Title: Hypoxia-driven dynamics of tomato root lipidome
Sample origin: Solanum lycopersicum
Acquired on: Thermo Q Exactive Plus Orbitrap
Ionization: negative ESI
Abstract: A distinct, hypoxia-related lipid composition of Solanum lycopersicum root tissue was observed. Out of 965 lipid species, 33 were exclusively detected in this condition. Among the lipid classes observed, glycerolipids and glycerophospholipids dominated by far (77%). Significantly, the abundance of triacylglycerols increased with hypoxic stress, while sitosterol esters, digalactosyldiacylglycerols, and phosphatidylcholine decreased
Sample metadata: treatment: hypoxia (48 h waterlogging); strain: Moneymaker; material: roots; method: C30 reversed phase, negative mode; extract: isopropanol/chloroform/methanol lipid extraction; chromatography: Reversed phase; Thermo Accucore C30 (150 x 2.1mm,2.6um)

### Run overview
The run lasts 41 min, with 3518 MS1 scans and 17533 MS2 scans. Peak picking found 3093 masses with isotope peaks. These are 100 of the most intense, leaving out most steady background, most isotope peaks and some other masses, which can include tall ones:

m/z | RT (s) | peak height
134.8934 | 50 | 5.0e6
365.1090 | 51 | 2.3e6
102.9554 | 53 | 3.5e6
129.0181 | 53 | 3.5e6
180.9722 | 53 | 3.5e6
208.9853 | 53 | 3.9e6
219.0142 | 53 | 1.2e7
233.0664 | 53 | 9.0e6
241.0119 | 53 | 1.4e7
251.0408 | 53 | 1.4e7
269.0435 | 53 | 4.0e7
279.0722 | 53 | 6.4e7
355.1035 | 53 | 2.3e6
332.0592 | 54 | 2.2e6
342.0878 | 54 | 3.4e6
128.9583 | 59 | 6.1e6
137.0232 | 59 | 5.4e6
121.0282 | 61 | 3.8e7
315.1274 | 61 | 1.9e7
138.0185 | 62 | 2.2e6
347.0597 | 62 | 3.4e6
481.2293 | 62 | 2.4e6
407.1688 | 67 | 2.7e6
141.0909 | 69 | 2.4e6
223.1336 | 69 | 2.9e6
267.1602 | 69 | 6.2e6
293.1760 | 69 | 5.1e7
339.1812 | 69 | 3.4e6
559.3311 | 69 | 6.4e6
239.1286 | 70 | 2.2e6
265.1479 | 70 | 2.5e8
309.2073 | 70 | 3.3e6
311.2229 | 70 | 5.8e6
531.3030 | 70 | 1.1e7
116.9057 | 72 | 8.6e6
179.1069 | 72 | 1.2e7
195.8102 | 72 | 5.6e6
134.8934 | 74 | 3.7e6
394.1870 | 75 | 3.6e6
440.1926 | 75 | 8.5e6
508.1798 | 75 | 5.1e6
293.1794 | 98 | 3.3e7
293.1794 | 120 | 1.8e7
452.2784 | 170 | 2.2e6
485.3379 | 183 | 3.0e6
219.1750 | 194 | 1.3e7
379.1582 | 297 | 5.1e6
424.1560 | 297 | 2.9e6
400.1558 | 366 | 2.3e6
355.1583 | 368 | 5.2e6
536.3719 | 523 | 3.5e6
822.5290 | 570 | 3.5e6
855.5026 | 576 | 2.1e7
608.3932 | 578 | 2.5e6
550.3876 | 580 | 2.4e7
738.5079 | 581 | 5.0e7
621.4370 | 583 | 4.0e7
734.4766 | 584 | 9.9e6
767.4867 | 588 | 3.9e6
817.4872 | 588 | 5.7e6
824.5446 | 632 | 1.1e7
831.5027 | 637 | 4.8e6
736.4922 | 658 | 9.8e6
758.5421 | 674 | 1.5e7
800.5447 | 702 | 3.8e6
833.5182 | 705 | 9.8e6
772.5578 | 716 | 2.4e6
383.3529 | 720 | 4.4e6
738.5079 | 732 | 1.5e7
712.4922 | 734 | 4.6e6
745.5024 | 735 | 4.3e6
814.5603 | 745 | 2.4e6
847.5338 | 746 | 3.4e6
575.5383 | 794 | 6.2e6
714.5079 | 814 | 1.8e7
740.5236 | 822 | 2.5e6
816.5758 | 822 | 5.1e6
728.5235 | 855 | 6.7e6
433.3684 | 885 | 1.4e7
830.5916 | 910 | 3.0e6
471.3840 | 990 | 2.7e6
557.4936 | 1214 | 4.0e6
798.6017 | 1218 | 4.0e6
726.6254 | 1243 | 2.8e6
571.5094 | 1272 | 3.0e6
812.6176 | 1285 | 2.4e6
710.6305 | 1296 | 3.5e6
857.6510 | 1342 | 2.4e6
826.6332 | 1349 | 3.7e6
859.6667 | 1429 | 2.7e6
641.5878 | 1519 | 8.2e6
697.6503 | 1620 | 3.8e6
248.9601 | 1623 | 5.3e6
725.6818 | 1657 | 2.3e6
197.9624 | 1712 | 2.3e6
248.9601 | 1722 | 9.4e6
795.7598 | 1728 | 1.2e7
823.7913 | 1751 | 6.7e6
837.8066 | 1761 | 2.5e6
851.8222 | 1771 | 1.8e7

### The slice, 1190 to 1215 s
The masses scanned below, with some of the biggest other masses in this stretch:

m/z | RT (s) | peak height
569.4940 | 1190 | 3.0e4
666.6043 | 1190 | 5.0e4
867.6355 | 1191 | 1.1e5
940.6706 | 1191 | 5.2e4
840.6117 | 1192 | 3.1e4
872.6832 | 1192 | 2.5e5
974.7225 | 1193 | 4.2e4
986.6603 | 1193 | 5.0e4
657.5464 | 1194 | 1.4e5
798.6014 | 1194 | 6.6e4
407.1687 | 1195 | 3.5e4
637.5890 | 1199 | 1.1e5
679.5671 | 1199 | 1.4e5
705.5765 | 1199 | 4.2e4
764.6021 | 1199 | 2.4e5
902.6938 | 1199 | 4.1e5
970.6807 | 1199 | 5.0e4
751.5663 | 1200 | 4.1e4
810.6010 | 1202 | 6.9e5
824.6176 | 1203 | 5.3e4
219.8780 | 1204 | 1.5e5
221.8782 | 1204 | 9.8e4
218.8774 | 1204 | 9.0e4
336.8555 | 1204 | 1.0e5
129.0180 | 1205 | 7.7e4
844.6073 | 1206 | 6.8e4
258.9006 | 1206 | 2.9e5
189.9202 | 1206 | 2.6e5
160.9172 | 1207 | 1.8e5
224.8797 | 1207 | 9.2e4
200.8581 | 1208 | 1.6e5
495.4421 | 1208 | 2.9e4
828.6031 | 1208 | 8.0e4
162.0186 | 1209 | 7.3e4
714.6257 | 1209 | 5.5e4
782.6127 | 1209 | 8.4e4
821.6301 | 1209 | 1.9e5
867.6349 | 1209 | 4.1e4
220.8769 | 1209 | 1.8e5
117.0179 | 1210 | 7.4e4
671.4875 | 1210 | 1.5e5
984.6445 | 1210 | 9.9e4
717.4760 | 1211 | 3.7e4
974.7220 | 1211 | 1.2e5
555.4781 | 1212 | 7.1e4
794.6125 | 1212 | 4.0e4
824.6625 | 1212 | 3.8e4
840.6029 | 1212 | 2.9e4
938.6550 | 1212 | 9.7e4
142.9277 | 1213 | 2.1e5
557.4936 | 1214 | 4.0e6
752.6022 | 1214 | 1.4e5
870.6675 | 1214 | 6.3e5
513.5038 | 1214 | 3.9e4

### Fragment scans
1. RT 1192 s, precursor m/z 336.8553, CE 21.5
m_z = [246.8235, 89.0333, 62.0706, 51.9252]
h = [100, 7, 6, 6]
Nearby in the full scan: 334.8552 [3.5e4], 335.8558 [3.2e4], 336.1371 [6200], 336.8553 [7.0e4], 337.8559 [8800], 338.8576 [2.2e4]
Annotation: Likely inorganic or metal-containing ion. Confidence 0.65.

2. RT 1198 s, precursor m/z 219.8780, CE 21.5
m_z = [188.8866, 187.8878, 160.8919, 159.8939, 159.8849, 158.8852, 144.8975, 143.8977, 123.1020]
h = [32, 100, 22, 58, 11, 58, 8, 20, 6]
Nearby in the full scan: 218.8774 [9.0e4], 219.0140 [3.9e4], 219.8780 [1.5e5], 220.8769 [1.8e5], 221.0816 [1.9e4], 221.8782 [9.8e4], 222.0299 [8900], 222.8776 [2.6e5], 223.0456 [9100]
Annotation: Likely inorganic or metal-containing ion. Confidence 0.80.

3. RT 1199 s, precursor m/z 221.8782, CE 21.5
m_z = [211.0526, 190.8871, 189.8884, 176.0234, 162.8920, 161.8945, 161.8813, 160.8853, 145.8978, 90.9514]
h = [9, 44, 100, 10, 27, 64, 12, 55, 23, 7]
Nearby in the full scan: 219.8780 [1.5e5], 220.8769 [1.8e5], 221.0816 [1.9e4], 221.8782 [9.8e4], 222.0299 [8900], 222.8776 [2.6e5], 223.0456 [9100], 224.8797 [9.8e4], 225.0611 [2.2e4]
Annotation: Likely inorganic or metal-containing ion. Confidence 0.80.

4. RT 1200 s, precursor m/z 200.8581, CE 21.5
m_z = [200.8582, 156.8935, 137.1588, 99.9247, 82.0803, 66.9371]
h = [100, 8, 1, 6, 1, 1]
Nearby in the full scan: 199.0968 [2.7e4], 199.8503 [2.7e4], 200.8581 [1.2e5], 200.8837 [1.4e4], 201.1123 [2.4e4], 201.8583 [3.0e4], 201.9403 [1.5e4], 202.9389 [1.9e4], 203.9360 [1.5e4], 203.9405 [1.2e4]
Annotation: Likely inorganic or metal-containing ion. Confidence 0.65.

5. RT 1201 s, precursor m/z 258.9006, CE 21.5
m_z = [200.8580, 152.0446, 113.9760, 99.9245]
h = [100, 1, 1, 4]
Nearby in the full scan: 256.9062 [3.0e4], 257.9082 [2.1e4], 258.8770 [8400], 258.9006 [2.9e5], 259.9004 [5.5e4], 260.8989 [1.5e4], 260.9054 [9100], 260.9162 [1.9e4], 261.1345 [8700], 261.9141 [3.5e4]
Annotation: Likely inorganic or metal-containing ion. Confidence 0.65.

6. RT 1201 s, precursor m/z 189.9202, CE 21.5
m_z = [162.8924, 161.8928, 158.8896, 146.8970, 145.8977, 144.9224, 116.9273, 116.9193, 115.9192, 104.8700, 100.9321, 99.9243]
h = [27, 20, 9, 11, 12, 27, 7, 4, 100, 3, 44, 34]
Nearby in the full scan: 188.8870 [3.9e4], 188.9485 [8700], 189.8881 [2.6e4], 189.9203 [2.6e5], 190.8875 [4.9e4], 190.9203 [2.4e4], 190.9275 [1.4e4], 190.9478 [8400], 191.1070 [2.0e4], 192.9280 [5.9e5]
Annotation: Likely inorganic or metal-containing ion. Confidence 0.80.

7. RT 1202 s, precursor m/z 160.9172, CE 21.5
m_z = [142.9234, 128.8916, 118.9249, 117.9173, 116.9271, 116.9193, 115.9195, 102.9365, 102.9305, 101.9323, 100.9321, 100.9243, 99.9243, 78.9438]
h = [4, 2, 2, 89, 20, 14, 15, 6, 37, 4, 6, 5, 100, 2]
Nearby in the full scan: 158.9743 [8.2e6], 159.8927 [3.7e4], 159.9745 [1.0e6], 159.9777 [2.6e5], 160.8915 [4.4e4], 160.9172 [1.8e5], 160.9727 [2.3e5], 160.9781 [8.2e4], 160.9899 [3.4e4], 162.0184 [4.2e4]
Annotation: Likely inorganic or metal-containing ion. Confidence 0.80. The spectrum may be mixed.

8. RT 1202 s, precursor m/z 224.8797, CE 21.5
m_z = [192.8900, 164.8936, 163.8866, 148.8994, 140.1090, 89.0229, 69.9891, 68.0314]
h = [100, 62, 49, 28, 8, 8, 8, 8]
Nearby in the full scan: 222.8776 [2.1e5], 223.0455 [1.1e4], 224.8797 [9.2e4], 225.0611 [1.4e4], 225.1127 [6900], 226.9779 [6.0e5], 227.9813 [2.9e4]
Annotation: Likely inorganic or metal-containing ion. Confidence 0.80.

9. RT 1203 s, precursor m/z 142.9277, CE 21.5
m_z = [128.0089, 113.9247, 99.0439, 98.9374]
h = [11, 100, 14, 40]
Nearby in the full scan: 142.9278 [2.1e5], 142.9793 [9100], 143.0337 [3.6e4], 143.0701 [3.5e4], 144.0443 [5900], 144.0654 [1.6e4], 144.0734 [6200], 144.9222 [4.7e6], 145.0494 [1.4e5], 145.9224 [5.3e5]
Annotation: Likely inorganic or metal-containing ion. Confidence 0.80.

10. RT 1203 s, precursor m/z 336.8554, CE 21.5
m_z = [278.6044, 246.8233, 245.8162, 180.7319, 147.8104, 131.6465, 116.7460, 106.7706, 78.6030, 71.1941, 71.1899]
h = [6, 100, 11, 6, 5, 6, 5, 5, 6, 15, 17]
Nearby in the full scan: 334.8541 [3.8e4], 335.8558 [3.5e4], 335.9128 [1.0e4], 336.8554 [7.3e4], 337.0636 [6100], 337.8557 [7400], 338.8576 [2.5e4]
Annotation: Likely inorganic or metal-containing ion. A better scan would help confirm this. Confidence 0.78.

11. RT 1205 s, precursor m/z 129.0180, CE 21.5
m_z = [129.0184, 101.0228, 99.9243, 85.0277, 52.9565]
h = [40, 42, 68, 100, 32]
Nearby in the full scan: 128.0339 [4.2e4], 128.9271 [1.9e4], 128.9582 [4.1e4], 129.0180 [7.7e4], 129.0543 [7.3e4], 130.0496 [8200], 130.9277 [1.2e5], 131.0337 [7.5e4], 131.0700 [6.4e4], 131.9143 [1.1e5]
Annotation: Likely inorganic or metal-containing ion. A better scan would help confirm this. Confidence 0.78. The spectrum may be mixed.

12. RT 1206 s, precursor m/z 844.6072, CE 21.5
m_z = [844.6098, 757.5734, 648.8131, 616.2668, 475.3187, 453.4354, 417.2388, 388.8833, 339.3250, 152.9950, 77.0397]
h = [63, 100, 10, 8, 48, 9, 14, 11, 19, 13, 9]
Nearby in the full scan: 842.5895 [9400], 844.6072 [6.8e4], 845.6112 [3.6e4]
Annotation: Composition C46H87NO10P-; not identified further. Confidence 0.99.

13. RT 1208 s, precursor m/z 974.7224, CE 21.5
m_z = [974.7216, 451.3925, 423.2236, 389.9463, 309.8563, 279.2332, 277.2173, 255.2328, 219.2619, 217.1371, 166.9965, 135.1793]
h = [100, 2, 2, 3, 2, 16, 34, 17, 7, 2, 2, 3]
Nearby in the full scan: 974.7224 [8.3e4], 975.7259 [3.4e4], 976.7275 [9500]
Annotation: C57H101NO9P-; most likely C57H102NO9P as [M-H]-. No structure assigned. Confidence 0.93. Class: Glycerophospholipids.

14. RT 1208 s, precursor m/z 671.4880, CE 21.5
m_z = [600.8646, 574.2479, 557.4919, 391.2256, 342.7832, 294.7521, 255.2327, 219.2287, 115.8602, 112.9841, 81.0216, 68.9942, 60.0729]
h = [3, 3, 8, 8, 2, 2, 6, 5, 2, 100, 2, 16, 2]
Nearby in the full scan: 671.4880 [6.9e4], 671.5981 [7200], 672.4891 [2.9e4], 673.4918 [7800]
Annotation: Best ion formula, uncertain: C39H66F3O5-. Another ion of the same compound would help confirm this.

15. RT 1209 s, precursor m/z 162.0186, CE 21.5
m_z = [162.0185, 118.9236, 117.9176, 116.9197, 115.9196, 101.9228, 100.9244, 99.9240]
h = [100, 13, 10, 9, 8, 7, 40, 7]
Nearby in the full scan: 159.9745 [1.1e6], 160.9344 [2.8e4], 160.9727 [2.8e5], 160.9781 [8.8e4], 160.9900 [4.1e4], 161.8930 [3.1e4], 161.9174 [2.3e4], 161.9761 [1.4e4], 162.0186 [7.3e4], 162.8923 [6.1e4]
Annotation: Likely inorganic or metal-containing ion. Confidence 0.80. The spectrum may be mixed.

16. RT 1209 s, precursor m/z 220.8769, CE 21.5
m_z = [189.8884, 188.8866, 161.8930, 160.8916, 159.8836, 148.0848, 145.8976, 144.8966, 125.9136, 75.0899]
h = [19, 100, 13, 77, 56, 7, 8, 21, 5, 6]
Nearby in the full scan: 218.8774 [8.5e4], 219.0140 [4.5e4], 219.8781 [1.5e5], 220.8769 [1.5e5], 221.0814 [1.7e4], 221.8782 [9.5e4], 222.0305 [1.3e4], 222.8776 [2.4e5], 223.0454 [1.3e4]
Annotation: Likely inorganic or metal-containing ion. Confidence 0.80.

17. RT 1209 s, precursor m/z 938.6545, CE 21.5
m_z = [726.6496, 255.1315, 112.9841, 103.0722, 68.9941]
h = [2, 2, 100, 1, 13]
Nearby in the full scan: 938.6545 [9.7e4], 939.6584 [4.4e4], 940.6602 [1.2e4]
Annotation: Best ion formula, uncertain: C50H93NNaO13-. Another ion of the same compound would help confirm this.

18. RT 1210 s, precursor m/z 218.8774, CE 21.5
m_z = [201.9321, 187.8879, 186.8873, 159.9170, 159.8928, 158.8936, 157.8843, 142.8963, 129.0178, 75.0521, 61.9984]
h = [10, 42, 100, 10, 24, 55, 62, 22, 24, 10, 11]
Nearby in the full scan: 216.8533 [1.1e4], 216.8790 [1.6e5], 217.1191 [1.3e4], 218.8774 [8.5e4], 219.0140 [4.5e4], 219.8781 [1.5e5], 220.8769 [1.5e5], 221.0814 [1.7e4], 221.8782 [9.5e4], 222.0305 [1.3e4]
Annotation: Likely inorganic or metal-containing ion. Confidence 0.80.

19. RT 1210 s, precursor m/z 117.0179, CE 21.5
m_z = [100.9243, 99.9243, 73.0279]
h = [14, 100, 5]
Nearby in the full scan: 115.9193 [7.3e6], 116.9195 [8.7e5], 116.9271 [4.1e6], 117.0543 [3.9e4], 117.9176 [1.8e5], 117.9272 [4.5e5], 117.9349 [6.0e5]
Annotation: Likely inorganic or metal-containing ion. Confidence 0.80. The spectrum may be mixed.

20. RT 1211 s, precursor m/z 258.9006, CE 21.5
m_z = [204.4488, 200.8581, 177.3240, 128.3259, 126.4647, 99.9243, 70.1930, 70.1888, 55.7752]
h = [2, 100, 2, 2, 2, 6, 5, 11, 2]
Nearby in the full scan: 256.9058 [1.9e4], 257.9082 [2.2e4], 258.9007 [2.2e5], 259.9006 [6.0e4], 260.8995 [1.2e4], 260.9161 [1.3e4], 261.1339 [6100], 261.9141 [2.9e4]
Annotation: Likely inorganic or metal-containing ion. A better scan would help confirm this. Confidence 0.78.

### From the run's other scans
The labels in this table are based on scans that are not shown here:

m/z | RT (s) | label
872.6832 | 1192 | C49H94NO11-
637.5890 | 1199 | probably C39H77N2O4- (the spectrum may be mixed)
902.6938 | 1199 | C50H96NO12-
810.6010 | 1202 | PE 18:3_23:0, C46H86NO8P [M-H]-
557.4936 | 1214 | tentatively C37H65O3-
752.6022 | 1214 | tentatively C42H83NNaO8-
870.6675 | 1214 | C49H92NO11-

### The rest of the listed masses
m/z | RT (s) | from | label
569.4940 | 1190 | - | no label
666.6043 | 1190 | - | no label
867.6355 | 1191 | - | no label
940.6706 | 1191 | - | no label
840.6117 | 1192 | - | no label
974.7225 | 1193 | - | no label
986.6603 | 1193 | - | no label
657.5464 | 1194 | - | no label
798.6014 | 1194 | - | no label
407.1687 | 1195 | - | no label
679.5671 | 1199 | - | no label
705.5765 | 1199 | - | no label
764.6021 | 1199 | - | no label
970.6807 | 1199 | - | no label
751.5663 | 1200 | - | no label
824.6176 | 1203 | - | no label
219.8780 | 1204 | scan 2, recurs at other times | probably an inorganic or metal-containing ion (perhaps background, or a peak's tail)
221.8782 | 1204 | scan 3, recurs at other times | probably an inorganic or metal-containing ion (perhaps background, or a peak's tail)
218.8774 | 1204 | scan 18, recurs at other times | probably an inorganic or metal-containing ion (perhaps background, or a peak's tail)
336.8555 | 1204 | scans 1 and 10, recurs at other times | probably an inorganic or metal-containing ion (perhaps background, or a peak's tail)
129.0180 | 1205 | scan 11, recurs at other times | probably an inorganic or metal-containing ion (perhaps background, or a peak's tail)
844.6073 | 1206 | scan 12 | C46H87NO10P-
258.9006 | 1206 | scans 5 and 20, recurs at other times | probably an inorganic or metal-containing ion (perhaps background, or a peak's tail)
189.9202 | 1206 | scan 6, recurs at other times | probably an inorganic or metal-containing ion (perhaps background, or a peak's tail)
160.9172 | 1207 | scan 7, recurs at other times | probably an inorganic or metal-containing ion (perhaps background, or a peak's tail)
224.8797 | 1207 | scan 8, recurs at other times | probably an inorganic or metal-containing ion (perhaps background, or a peak's tail)
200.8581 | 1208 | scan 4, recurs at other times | probably an inorganic or metal-containing ion (perhaps background, or a peak's tail)
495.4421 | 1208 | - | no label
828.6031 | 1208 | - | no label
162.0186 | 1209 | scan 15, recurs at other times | probably an inorganic or metal-containing ion (perhaps background, or a peak's tail)
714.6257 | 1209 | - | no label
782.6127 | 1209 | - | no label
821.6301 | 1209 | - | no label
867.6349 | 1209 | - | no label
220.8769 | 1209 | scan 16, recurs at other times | probably an inorganic or metal-containing ion (perhaps background, or a peak's tail)
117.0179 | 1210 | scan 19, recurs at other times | probably an inorganic or metal-containing ion (perhaps background, or a peak's tail)
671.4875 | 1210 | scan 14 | tentatively C39H66F3O5-
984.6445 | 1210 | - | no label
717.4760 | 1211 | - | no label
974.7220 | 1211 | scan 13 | probably C57H102NO9P [M-H]-
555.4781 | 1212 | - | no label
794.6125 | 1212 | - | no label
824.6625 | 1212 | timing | probably [M-H]- of the molecule that gives 870.6675 (C48H91NO9)
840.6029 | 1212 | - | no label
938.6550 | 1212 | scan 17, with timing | probably [M+HCOO+HCOONa]- of the molecule that gives 870.6675 (C48H91NO9)
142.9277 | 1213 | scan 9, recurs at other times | probably an inorganic or metal-containing ion (perhaps background, or a peak's tail)
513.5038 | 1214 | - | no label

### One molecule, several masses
- At 1214 s, 3 masses probably come from one molecule, C48H91NO9: 870.6675 [M+HCOO]-, 824.6625 [M-H]- and 938.6550 [M+HCOO+HCOONa]-.